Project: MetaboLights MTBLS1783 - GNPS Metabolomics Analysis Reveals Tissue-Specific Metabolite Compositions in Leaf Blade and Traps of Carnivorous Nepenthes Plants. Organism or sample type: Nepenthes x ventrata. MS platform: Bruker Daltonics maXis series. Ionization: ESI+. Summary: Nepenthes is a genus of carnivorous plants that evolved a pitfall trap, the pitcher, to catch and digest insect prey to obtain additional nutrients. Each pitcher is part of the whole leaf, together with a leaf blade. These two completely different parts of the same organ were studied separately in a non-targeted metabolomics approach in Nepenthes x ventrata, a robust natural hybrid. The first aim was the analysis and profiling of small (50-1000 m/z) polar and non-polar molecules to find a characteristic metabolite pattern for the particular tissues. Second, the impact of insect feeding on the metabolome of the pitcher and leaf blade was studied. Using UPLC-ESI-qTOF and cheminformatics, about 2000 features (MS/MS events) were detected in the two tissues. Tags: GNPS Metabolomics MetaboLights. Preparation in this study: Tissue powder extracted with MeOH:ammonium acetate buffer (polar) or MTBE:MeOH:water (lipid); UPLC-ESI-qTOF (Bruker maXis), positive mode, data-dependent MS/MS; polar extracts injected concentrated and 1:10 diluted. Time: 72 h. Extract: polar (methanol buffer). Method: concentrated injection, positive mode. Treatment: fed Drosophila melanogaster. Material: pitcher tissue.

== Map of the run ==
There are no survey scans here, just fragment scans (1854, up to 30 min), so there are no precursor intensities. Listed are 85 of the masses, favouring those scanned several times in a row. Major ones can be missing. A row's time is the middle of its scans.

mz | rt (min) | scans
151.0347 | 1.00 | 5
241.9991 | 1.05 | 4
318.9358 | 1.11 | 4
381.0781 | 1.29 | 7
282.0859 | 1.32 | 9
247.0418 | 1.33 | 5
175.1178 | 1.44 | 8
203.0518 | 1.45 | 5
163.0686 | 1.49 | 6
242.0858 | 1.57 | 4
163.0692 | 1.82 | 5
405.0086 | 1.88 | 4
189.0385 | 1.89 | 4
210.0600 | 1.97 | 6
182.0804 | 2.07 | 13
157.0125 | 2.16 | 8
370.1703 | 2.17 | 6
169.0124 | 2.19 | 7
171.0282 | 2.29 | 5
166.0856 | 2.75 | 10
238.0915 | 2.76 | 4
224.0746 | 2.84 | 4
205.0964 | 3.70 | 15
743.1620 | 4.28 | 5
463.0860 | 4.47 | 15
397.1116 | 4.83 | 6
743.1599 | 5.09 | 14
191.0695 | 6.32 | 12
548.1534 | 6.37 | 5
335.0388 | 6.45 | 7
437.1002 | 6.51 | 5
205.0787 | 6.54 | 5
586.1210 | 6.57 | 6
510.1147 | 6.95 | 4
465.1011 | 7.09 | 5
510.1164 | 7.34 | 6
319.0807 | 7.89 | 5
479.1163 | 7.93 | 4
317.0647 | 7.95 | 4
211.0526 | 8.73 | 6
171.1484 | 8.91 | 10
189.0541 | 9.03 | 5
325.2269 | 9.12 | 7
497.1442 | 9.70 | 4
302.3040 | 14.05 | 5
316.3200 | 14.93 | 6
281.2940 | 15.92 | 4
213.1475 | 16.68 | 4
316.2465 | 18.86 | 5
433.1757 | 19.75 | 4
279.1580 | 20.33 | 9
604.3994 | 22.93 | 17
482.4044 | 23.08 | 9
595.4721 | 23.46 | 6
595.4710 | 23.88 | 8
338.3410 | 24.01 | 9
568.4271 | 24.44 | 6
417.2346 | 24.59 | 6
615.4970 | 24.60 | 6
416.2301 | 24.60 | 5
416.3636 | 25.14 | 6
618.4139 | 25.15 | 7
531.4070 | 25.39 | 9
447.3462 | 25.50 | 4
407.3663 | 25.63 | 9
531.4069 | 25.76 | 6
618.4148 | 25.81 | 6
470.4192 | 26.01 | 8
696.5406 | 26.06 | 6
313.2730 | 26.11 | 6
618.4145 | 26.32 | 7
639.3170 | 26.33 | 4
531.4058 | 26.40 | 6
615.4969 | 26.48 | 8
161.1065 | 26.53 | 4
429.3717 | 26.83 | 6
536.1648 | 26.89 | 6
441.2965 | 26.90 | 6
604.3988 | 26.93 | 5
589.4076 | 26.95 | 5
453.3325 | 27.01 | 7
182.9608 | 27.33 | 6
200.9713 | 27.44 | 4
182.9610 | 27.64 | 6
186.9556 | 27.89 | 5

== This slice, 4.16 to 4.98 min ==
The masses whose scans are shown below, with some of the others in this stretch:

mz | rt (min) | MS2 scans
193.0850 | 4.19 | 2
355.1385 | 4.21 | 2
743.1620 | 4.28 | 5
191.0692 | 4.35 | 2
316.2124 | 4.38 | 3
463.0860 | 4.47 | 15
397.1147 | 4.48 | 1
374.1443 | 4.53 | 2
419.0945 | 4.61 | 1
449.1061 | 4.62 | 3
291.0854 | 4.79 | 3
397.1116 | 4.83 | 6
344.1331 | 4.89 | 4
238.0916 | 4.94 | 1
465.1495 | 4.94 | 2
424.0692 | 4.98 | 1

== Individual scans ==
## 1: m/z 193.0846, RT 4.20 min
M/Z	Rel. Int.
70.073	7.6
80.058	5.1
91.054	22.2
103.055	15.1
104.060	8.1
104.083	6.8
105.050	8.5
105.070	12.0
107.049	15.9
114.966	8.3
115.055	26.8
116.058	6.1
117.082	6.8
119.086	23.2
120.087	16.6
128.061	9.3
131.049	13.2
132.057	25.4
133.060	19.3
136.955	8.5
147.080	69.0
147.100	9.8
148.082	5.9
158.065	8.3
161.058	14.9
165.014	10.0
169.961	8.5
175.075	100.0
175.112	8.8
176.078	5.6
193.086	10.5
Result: Likely formula C11H12O3 ([M+H]+, ion C11H13O3+). (p = 0.93).
Peaks: 193.086: C11H13O3+ (precursor) | 175.075: C11H11O2+ | 147.080: C10H11O+ | 132.057: C9H8O+• | 131.049: C9H7O+ | 115.055: C9H7+ | 107.049: C7H7O+ | 105.070: C8H9+ | 103.055: C8H7+ | 91.054: C7H7+

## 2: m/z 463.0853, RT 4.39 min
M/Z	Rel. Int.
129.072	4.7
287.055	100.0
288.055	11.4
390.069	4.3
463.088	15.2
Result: Ion formula C21H19O12+; adduct and structure open. (p = 0.99). Class: Flavonoids.
Candidates, with the chance of each: 0.10 O=C(O)C1OC(Oc2cc3c(O)cc(O)cc3[o+]c2-c2ccc(O)c(O)c2)C(O)C(O)C1O as [M]+ | 0.05 O=C(O)C1OC(Oc2cc(O)c3cc(O)c(-c4ccc(O)c(O)c4)[o+]c3c2)C(O)C(O)C1O as [M]+ | 0.04 Luteolin 7-glucuronide, O=C(O)C1OC(Oc2cc(O)c3c(=O)cc(-c4ccc(O)c(O)c4)oc3c2)C(O)C(O)C1O as [M+H]+ | 0.81 none of these
Peaks: 463.088: C21H19O12+ (precursor) | 287.055: C15H11O6+

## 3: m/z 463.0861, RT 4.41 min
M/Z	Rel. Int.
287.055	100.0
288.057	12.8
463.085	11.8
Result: Ion formula C21H19O12+; adduct and structure open. (p = 0.99).
Candidates, with the chance of each: 0.10 O=C(O)C1OC(Oc2cc3c(O)cc(O)cc3[o+]c2-c2ccc(O)c(O)c2)C(O)C(O)C1O as [M]+ | 0.05 O=C(O)C1OC(Oc2cc(O)c3cc(O)c(-c4ccc(O)c(O)c4)[o+]c3c2)C(O)C(O)C1O as [M]+ | 0.04 Luteolin 7-glucuronide, O=C(O)C1OC(Oc2cc(O)c3c(=O)cc(-c4ccc(O)c(O)c4)oc3c2)C(O)C(O)C1O as [M+H]+ | 0.81 none of these
Peaks: 463.085: C21H19O12+ (precursor) | 287.055: C15H11O6+

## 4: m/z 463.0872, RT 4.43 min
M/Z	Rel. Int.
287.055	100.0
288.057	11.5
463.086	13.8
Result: Ion formula C21H19O12+; adduct and structure open. (p = 0.99).
Candidates, with the chance of each: 0.10 O=C(O)C1OC(Oc2cc3c(O)cc(O)cc3[o+]c2-c2ccc(O)c(O)c2)C(O)C(O)C1O as [M]+ | 0.05 O=C(O)C1OC(Oc2cc(O)c3cc(O)c(-c4ccc(O)c(O)c4)[o+]c3c2)C(O)C(O)C1O as [M]+ | 0.04 Luteolin 7-glucuronide, O=C(O)C1OC(Oc2cc(O)c3c(=O)cc(-c4ccc(O)c(O)c4)oc3c2)C(O)C(O)C1O as [M+H]+ | 0.81 none of these
Peaks: 463.086: C21H19O12+ (precursor) | 287.055: C15H11O6+

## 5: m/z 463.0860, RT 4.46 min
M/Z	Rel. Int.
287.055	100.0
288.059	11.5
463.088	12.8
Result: Ion formula C21H19O12+; adduct and structure open. (p = 0.99).
Candidates, with the chance of each: 0.10 O=C(O)C1OC(Oc2cc3c(O)cc(O)cc3[o+]c2-c2ccc(O)c(O)c2)C(O)C(O)C1O as [M]+ | 0.05 O=C(O)C1OC(Oc2cc(O)c3cc(O)c(-c4ccc(O)c(O)c4)[o+]c3c2)C(O)C(O)C1O as [M]+ | 0.04 Luteolin 7-glucuronide, O=C(O)C1OC(Oc2cc(O)c3c(=O)cc(-c4ccc(O)c(O)c4)oc3c2)C(O)C(O)C1O as [M+H]+ | 0.81 none of these
Peaks: 463.088: C21H19O12+ (precursor) | 287.055: C15H11O6+

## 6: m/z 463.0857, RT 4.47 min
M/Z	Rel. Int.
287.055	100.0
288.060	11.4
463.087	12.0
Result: Ion formula C21H19O12+; adduct and structure open. (p = 0.99).
Candidates, with the chance of each: 0.10 O=C(O)C1OC(Oc2cc3c(O)cc(O)cc3[o+]c2-c2ccc(O)c(O)c2)C(O)C(O)C1O as [M]+ | 0.05 O=C(O)C1OC(Oc2cc(O)c3cc(O)c(-c4ccc(O)c(O)c4)[o+]c3c2)C(O)C(O)C1O as [M]+ | 0.04 Luteolin 7-glucuronide, O=C(O)C1OC(Oc2cc(O)c3c(=O)cc(-c4ccc(O)c(O)c4)oc3c2)C(O)C(O)C1O as [M+H]+ | 0.81 none of these
Peaks: 463.087: C21H19O12+ (precursor) | 287.055: C15H11O6+

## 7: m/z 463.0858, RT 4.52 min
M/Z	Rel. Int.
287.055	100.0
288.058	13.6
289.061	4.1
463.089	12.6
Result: Ion formula C21H19O12+; adduct and structure open. (p = 0.99). Class: Flavonoids.
Candidates, with the chance of each: 0.10 O=C(O)C1OC(Oc2cc3c(O)cc(O)cc3[o+]c2-c2ccc(O)c(O)c2)C(O)C(O)C1O as [M]+ | 0.05 O=C(O)C1OC(Oc2cc(O)c3cc(O)c(-c4ccc(O)c(O)c4)[o+]c3c2)C(O)C(O)C1O as [M]+ | 0.04 Luteolin 7-glucuronide, O=C(O)C1OC(Oc2cc(O)c3c(=O)cc(-c4ccc(O)c(O)c4)oc3c2)C(O)C(O)C1O as [M+H]+ | 0.81 none of these
Peaks: 463.089: C21H19O12+ (precursor) | 287.055: C15H11O6+

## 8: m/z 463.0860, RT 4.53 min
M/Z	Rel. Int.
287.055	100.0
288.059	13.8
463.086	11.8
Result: Ion formula C21H19O12+; adduct and structure open. (p = 0.99). Class: Flavonoids.
Candidates, with the chance of each: 0.10 O=C(O)C1OC(Oc2cc3c(O)cc(O)cc3[o+]c2-c2ccc(O)c(O)c2)C(O)C(O)C1O as [M]+ | 0.05 O=C(O)C1OC(Oc2cc(O)c3cc(O)c(-c4ccc(O)c(O)c4)[o+]c3c2)C(O)C(O)C1O as [M]+ | 0.04 Luteolin 7-glucuronide, O=C(O)C1OC(Oc2cc(O)c3c(=O)cc(-c4ccc(O)c(O)c4)oc3c2)C(O)C(O)C1O as [M+H]+ | 0.81 none of these
Peaks: 463.086: C21H19O12+ (precursor) | 287.055: C15H11O6+

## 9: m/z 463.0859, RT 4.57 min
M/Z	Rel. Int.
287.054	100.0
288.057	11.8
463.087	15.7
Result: Ion formula C21H19O12+; adduct and structure open. (p = 0.99).
Candidates, with the chance of each: 0.10 O=C(O)C1OC(Oc2cc3c(O)cc(O)cc3[o+]c2-c2ccc(O)c(O)c2)C(O)C(O)C1O as [M]+ | 0.05 O=C(O)C1OC(Oc2cc(O)c3cc(O)c(-c4ccc(O)c(O)c4)[o+]c3c2)C(O)C(O)C1O as [M]+ | 0.04 Luteolin 7-glucuronide, O=C(O)C1OC(Oc2cc(O)c3c(=O)cc(-c4ccc(O)c(O)c4)oc3c2)C(O)C(O)C1O as [M+H]+ | 0.81 none of these
Peaks: 463.087: C21H19O12+ (precursor) | 287.054: C15H11O6+

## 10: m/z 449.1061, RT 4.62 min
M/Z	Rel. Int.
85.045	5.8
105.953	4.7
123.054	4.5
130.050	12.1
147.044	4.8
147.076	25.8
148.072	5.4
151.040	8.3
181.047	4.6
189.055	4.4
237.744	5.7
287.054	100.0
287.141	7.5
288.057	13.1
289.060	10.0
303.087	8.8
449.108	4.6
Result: Ion formula C21H21O11+; adduct and structure open. (p = 1.00).
Peaks: 449.108: C21H21O11+ (precursor) | 303.087: C16H15O6+ | 287.054: C15H11O6+ | 189.055: C11H9O3+ | 147.044: C9H7O2+

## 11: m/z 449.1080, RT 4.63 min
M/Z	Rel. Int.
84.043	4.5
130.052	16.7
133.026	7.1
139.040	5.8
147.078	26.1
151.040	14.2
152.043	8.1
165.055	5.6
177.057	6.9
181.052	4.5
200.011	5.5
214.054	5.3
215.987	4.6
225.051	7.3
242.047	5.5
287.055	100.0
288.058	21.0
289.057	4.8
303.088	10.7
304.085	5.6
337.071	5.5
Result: Ion formula C21H21O11+; adduct and structure open. (p = 0.97). Class: Flavonoids.
Peaks: 337.071: C19H13O6+ | 287.055: C15H11O6+

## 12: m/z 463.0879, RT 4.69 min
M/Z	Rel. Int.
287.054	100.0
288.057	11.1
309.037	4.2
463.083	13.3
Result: Ion formula C21H19O12+; adduct and structure open. (p = 0.99). Class: Flavonoids.
Candidates, with the chance of each: 0.10 O=C(O)C1OC(Oc2cc3c(O)cc(O)cc3[o+]c2-c2ccc(O)c(O)c2)C(O)C(O)C1O as [M]+ | 0.05 O=C(O)C1OC(Oc2cc(O)c3cc(O)c(-c4ccc(O)c(O)c4)[o+]c3c2)C(O)C(O)C1O as [M]+ | 0.04 Luteolin 7-glucuronide, O=C(O)C1OC(Oc2cc(O)c3c(=O)cc(-c4ccc(O)c(O)c4)oc3c2)C(O)C(O)C1O as [M+H]+ | 0.81 none of these
Peaks: 463.083: C21H19O12+ (precursor) | 309.037: C17H9O6+ | 287.054: C15H11O6+

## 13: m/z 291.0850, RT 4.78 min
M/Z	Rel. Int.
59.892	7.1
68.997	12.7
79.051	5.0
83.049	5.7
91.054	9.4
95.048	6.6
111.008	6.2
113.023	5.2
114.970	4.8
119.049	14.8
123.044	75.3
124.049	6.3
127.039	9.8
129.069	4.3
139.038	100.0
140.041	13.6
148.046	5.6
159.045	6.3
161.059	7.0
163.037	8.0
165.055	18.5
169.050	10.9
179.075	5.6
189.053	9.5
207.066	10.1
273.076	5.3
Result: Tentative: epicatechin (C15H14O6, [M+H]+), Oc1cc(O)c2c(c1)OC(c1ccc(O)c(O)c1)C(O)C2, or a close isomer. The spectrum does not separate it from 3`,4,4`,5,7-Pentahydroxyflavan (Oc1cc(O)c2c(c1)OC(c1ccc(O)c(O)c1)CC2O).
Peaks: 273.076: C15H13O5+ | 189.053: C11H9O3+ | 165.055: C9H9O3+ | 161.059: C10H9O2+ | 139.038: C7H7O3+ | 127.039: C6H7O3+ | 123.044: C7H7O2+ | 119.049: C8H7O+ | 95.048: C6H7O+ | 91.054: C7H7+ | 83.049: C5H7O+ | 68.997: C3HO2+

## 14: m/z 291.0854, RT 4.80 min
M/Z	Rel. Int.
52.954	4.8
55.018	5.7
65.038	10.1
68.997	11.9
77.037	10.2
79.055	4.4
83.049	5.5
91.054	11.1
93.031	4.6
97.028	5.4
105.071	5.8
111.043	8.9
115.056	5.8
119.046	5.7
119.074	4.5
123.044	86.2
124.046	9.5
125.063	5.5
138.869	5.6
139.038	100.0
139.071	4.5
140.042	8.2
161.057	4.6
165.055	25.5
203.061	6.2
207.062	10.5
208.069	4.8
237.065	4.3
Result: Formula C15H14O6, ion [M+H]+. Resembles epicatechin (Oc1cc(O)c2c(c1)OC(c1ccc(O)c(O)c1)C(O)C2) but not peak for peak; possibly an isomer. Alternative with the same formula: 3`,4,4`,5,7-Pentahydroxyflavan (Oc1cc(O)c2c(c1)OC(c1ccc(O)c(O)c1)CC2O).
Peaks: 139.038: C7H7O3+ | 123.044: C7H7O2+ | 97.028: C5H5O2+ | 91.054: C7H7+ | 83.049: C5H7O+ | 68.997: C3HO2+ | 65.038: C5H5+ | 55.018: C3H3O+

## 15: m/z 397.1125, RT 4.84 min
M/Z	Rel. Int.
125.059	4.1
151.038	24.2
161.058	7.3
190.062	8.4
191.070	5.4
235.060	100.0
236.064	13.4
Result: Likely formula C18H20O10 ([M+H]+, ion C18H21O10+). (p = 0.95).
Candidates for C18H20O10 [M+H]+, with the chance of each: 0.09 Cc1cc(OC2OC(CO)C(O)C(O)C2O)cc2oc(CC(=O)O)cc(=O)c12 (in silico) | 0.03 Cc1cc(O)cc2oc(CC(=O)OC3OC(CO)C(O)C(O)C3O)cc(=O)c12 (in silico) | 0.88 none of these
Peaks: 235.060: C12H11O5+ | 191.070: C11H11O3+ | 151.038: C8H7O3+ | 125.059: C7H9O2+

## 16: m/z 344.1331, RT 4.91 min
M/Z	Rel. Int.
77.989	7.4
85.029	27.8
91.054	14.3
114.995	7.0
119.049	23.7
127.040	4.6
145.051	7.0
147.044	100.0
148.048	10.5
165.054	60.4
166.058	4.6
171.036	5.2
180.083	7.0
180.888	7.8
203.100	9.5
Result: Likely formula C15H18O8 ([M+NH4]+, ion C15H22NO8+). (p = 0.97). Class: Organooxygen compounds.
Peaks: 165.054: C9H9O3+ | 147.044: C9H7O2+ | 127.040: C6H7O3+ | 119.049: C8H7O+ | 91.054: C7H7+ | 85.029: C4H5O2+

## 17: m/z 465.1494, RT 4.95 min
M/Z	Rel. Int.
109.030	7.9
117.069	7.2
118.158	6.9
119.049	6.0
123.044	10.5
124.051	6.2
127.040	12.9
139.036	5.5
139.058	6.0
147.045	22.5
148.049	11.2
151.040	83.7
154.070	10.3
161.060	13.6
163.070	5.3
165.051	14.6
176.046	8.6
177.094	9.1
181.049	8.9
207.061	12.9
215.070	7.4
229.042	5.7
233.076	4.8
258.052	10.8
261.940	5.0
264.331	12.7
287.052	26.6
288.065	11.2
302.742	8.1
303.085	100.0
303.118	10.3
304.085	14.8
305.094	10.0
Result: Fragments with one fitting formula: 123.044 C7H7O2+, 117.069 C9H9+. No formula scored well. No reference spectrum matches.

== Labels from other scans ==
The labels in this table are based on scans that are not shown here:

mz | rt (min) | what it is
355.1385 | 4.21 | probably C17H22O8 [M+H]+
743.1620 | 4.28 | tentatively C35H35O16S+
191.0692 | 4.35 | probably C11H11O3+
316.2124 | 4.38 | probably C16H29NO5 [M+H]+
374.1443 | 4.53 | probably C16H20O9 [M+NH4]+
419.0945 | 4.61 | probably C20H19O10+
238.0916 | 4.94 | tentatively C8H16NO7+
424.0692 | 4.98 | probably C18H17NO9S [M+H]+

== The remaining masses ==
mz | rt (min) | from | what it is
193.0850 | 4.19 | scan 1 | probably C11H12O3 [M+H]+
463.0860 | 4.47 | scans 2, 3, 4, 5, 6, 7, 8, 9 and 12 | C21H19O12+
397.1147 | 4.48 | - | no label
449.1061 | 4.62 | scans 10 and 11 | C21H21O11+
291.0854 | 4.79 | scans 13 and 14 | tentatively epicatechin or an isomer, C15H14O6 [M+H]+
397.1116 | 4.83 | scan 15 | probably C18H20O10 [M+H]+
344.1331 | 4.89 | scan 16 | probably C15H18O8 [M+NH4]+
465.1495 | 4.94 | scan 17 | no label